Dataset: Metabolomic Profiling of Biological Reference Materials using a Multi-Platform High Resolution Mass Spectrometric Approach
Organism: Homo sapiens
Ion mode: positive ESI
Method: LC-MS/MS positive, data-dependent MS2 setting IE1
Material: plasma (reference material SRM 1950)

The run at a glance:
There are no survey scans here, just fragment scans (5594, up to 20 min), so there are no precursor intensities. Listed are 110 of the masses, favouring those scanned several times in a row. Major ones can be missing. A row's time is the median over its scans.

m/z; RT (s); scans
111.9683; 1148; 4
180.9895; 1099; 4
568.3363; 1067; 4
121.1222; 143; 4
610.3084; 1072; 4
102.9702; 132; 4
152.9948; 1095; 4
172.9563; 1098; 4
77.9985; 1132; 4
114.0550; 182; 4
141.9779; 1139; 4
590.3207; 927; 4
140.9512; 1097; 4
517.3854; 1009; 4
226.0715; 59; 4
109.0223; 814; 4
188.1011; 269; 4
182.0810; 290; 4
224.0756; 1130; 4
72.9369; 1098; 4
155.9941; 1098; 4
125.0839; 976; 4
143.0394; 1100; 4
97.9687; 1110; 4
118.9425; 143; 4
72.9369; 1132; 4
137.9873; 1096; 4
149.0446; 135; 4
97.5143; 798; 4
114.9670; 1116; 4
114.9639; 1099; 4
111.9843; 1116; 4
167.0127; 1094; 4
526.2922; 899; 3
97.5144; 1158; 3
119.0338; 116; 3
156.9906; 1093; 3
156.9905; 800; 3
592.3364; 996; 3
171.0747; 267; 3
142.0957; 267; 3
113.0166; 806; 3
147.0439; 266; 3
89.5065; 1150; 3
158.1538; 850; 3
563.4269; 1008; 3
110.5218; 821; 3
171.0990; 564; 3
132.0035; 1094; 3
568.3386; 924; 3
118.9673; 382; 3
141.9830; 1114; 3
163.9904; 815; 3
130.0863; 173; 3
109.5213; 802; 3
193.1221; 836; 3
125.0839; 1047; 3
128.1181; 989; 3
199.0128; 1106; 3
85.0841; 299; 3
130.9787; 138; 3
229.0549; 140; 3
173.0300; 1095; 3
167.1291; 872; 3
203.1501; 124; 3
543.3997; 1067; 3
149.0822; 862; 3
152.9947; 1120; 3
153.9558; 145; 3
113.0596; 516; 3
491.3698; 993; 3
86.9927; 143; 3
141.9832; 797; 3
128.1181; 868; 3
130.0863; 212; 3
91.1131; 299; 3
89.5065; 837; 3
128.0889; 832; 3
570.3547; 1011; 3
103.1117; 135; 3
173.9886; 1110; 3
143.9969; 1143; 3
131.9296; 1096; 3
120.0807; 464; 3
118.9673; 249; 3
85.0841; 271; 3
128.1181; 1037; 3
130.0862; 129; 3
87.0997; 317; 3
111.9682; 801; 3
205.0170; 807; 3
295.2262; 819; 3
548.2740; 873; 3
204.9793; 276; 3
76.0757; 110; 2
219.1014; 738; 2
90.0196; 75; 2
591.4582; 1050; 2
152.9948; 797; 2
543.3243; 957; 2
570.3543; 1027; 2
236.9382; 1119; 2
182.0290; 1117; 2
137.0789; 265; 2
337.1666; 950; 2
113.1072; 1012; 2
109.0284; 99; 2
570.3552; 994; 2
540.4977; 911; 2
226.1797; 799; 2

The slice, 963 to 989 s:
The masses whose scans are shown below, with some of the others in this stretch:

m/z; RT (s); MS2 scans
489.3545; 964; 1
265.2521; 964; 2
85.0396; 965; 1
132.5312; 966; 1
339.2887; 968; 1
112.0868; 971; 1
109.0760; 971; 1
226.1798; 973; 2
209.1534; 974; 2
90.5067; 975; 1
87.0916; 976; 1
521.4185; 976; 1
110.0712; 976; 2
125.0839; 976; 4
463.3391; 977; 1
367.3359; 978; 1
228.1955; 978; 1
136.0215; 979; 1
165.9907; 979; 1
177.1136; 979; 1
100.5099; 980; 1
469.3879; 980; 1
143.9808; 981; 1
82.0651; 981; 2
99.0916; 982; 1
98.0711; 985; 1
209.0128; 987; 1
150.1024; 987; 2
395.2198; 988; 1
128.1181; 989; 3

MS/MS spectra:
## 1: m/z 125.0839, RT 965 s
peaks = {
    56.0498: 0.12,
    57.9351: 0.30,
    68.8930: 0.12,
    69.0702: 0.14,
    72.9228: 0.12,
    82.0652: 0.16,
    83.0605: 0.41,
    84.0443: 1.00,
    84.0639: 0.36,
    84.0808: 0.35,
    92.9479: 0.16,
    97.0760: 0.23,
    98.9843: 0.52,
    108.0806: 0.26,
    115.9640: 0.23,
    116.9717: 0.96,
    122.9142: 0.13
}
By mass alone: 108.0806 C7H10N+, 97.0760 C5H9N2+, 84.0808 C5H10N+, 84.0443 C4H6NO+, 83.0605 C4H7N2+. Commonly read as 84.0808 (lysine or pipecolate immonium), 84.0443 (glutamate or glutamine fragment), though other structures fit. No confident formula. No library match.

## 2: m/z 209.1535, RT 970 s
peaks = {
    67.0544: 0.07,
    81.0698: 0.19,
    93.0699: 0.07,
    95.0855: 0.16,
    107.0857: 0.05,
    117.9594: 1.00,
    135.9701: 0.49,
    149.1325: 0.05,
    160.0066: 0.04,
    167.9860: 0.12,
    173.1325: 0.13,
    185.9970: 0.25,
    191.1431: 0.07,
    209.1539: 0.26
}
Mass differences fit 2 H2O to 173.1325. Fragment formulas: 191.1431 C13H19O+, 173.1325 C13H17+, 95.0855 C7H11+, 93.0699 C7H9+, 81.0698 C6H9+, 67.0544 C5H7+. Best ion formula, uncertain: C13H21O2+. Much of the strong signal is not assigned to this ion.

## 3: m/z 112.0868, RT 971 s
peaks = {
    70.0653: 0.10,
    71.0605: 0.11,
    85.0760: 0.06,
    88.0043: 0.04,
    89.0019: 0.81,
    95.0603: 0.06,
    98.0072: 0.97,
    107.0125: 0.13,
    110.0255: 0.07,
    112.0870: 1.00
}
Fragments: 95.0603 C5H7N2+, 85.0760 C4H9N2+, 71.0605 C3H7N2+, 70.0653 C4H8N+. Likely formula C5H9N3 ([M+H]+, ion C5H10N3+). Much of the strong signal is not assigned to this ion.

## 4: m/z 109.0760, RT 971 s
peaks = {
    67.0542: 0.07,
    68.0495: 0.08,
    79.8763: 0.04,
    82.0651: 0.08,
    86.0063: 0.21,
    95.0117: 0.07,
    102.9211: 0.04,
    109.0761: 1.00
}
Mass differences fit HCN to 82.0651. Fragments: 82.0651 C5H8N+, 68.0495 C4H6N+. Composition C6H9N2+; not identified further.

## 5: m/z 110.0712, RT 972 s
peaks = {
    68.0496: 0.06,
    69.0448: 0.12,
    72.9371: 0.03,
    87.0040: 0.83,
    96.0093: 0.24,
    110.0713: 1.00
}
Assigned product ions: 69.0448 C3H5N2+, 68.0496 C4H6N+. Likely formula C5H7N3 ([M+H]+, ion C5H8N3+).

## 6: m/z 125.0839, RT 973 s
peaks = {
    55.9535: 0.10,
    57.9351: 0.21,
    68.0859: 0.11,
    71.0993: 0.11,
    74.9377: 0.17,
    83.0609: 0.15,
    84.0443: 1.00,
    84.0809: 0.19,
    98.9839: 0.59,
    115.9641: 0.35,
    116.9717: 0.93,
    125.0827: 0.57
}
By mass alone: 84.0809 C5H10N+, 84.0443 C4H6NO+. Commonly read as 84.0809 (lysine or pipecolate immonium), 84.0443 (glutamate or glutamine fragment), though other structures fit. No confident formula. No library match.

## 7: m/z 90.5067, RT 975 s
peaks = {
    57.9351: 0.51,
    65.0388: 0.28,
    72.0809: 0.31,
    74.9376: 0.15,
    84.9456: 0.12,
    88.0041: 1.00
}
No confident formula. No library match.

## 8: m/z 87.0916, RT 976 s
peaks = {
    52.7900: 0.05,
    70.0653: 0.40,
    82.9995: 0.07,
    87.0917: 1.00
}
Mass differences fit NH3 to 70.0653. Likely formula C4H10N2 ([M+H]+, ion C4H11N2+). A better scan would help confirm this. Confidence 0.85.
Chance of each structure for C4H10N2 [M+H]+: 3-iminobutan-2-amine, CC(=N)C(C)N 24%; 2-methylcyclopropane-1,1-diamine, CC1CC1(N)N 5%; but-3-ene-2,2-diamine, C=CC(C)(N)N 4%; other 67%

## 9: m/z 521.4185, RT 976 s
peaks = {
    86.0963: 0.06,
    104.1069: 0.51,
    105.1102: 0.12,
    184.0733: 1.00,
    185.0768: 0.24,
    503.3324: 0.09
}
By mass alone: 104.1069 C5H14NO+, 86.0963 C5H12N+. Commonly read as 104.1069 (choline), though other structures fit. No confident formula. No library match.

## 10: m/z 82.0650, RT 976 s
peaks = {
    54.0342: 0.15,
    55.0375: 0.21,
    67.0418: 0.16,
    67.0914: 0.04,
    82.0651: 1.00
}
Mass differences fit C2H4 to 54.0342. Likely formula C5H7N ([M+H]+, ion C5H8N+). Confidence 0.91.

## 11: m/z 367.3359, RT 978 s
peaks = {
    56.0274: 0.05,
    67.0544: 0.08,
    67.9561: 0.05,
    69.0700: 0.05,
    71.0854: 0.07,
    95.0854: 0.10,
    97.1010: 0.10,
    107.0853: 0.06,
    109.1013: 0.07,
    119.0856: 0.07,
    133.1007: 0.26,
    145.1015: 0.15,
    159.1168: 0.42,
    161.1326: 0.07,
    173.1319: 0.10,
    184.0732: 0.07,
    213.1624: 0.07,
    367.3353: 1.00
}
Fragment formulas: 159.1168 C12H15+, 145.1015 C11H13+, 133.1007 C10H13+. Likely formula C27H46O2 ([M+H-2H2O]+, ion C27H43+). Confidence 0.89. Likely class: Steroids and steroid derivatives.

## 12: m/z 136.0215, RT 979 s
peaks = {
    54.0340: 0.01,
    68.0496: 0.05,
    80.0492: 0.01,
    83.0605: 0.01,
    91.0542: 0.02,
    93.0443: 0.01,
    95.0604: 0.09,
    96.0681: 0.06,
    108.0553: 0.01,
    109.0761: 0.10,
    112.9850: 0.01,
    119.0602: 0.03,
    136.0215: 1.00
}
Best ion formula, uncertain: C7H6NS+.

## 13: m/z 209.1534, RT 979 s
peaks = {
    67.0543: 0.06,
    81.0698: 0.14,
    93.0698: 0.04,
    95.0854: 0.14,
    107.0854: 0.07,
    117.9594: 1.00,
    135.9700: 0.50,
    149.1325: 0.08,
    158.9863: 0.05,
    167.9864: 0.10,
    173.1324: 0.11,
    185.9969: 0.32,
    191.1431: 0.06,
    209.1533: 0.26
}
Mass differences fit 2 H2O to 173.1324. Assigned ions: 95.0854 C7H11+, 81.0698 C6H9+. Best ion formula, uncertain: C13H21O2+. Much of the strong signal is not assigned to this ion.

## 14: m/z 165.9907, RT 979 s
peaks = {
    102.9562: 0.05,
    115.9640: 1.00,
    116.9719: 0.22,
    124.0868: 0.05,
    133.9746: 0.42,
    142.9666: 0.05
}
Likely inorganic or metal-containing ion. Confidence 0.80.

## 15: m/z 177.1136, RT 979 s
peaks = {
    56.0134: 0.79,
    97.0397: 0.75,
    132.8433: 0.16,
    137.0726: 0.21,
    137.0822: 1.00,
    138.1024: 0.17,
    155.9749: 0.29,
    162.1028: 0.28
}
By mass alone: 162.1028 C9H12N3+, 137.0822 C6H9N4+. No confident formula. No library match.

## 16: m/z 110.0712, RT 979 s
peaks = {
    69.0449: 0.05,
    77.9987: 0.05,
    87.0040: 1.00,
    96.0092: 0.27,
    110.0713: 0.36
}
Best ion formula, uncertain: C5H8N3+. A better scan would help confirm this. Much of the strong signal is not assigned to this ion.

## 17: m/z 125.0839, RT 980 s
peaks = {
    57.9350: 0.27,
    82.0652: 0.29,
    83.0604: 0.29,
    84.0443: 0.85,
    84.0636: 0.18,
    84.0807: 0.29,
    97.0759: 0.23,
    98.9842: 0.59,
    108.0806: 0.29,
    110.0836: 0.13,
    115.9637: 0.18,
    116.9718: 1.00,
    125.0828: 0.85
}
By mass alone: 108.0806 C7H10N+, 84.0807 C5H10N+, 84.0443 C4H6NO+, 83.0604 C4H7N2+, 82.0652 C5H8N+. Commonly read as 84.0807 (lysine or pipecolate immonium), 84.0443 (glutamate or glutamine fragment), though other structures fit. No confident formula. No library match.

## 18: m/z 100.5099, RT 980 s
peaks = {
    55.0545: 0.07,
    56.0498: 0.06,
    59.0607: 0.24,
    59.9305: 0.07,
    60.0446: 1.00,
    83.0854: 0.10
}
No confident formula. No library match.

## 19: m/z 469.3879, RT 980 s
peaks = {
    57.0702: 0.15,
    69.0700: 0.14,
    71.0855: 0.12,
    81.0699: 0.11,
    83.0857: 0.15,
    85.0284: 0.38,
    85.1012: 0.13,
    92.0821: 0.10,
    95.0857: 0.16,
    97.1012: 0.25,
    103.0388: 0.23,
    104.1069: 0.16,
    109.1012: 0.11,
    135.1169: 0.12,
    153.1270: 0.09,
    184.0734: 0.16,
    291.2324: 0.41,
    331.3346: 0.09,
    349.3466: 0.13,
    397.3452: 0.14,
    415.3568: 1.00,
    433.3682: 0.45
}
Mass differences fit 2 H2O to 433.3682, 3 H2O to 415.3568. By mass alone: 104.1069 C5H14NO+, 103.0388 C4H7O3+, 97.1012 C7H13+, 95.0857 C7H11+, 85.0284 C4H5O2+. Commonly read as 104.1069 (choline), though other structures fit. No confident formula. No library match.

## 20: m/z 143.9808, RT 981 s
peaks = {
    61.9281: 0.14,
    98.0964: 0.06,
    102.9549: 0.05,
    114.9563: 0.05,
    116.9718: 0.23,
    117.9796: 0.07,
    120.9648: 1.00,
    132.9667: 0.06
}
Likely inorganic or metal-containing ion. Confidence 0.80.

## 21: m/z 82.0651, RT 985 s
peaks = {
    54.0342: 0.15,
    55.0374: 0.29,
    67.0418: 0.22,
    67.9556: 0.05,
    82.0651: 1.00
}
Mass differences fit C2H4 to 54.0342. Likely formula C5H7N ([M+H]+, ion C5H8N+). Confidence 0.91.

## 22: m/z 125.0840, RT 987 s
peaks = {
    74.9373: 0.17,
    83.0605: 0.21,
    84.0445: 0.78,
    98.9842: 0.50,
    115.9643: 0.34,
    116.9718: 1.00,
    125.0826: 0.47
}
By mass alone: 84.0445 C4H6NO+, 83.0605 C4H7N2+. Commonly read as 84.0445 (glutamate or glutamine fragment), though other structures fit. No confident formula. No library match.

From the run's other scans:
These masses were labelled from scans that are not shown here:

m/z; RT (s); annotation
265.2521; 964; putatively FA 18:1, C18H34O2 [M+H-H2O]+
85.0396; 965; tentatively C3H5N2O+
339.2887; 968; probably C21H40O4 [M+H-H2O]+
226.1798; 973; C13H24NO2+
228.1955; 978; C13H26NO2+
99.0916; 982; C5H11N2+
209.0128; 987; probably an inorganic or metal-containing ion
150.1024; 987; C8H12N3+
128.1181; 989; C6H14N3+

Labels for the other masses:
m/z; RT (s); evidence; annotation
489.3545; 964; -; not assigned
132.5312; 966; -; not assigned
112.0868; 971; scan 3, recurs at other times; probably C5H9N3 [M+H]+ (the spectrum may be mixed) (perhaps background, or a peak's tail)
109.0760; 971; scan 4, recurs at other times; probably C6H9N2+ (perhaps background, or a peak's tail)
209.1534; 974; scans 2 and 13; tentatively C13H21O2+ (the spectrum may be mixed)
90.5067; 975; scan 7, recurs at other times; not assigned (perhaps background, or a peak's tail)
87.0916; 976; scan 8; probably C4H10N2 [M+H]+
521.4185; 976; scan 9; not assigned
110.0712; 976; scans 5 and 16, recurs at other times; probably C5H7N3 [M+H]+ (perhaps background, or a peak's tail)
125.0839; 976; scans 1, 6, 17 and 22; not assigned
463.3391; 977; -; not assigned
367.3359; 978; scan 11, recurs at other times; probably C27H46O2 [M+H-2H2O]+ (perhaps background, or a peak's tail)
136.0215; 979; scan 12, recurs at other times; tentatively C7H6NS+ (perhaps background, or a peak's tail)
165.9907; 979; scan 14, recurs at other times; probably an inorganic or metal-containing ion (perhaps background, or a peak's tail)
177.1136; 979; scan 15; not assigned
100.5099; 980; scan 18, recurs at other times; not assigned (perhaps background, or a peak's tail)
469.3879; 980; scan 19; not assigned
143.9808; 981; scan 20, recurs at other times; probably an inorganic or metal-containing ion (perhaps background, or a peak's tail)
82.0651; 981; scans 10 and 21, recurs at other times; probably C5H7N [M+H]+ (perhaps background, or a peak's tail)
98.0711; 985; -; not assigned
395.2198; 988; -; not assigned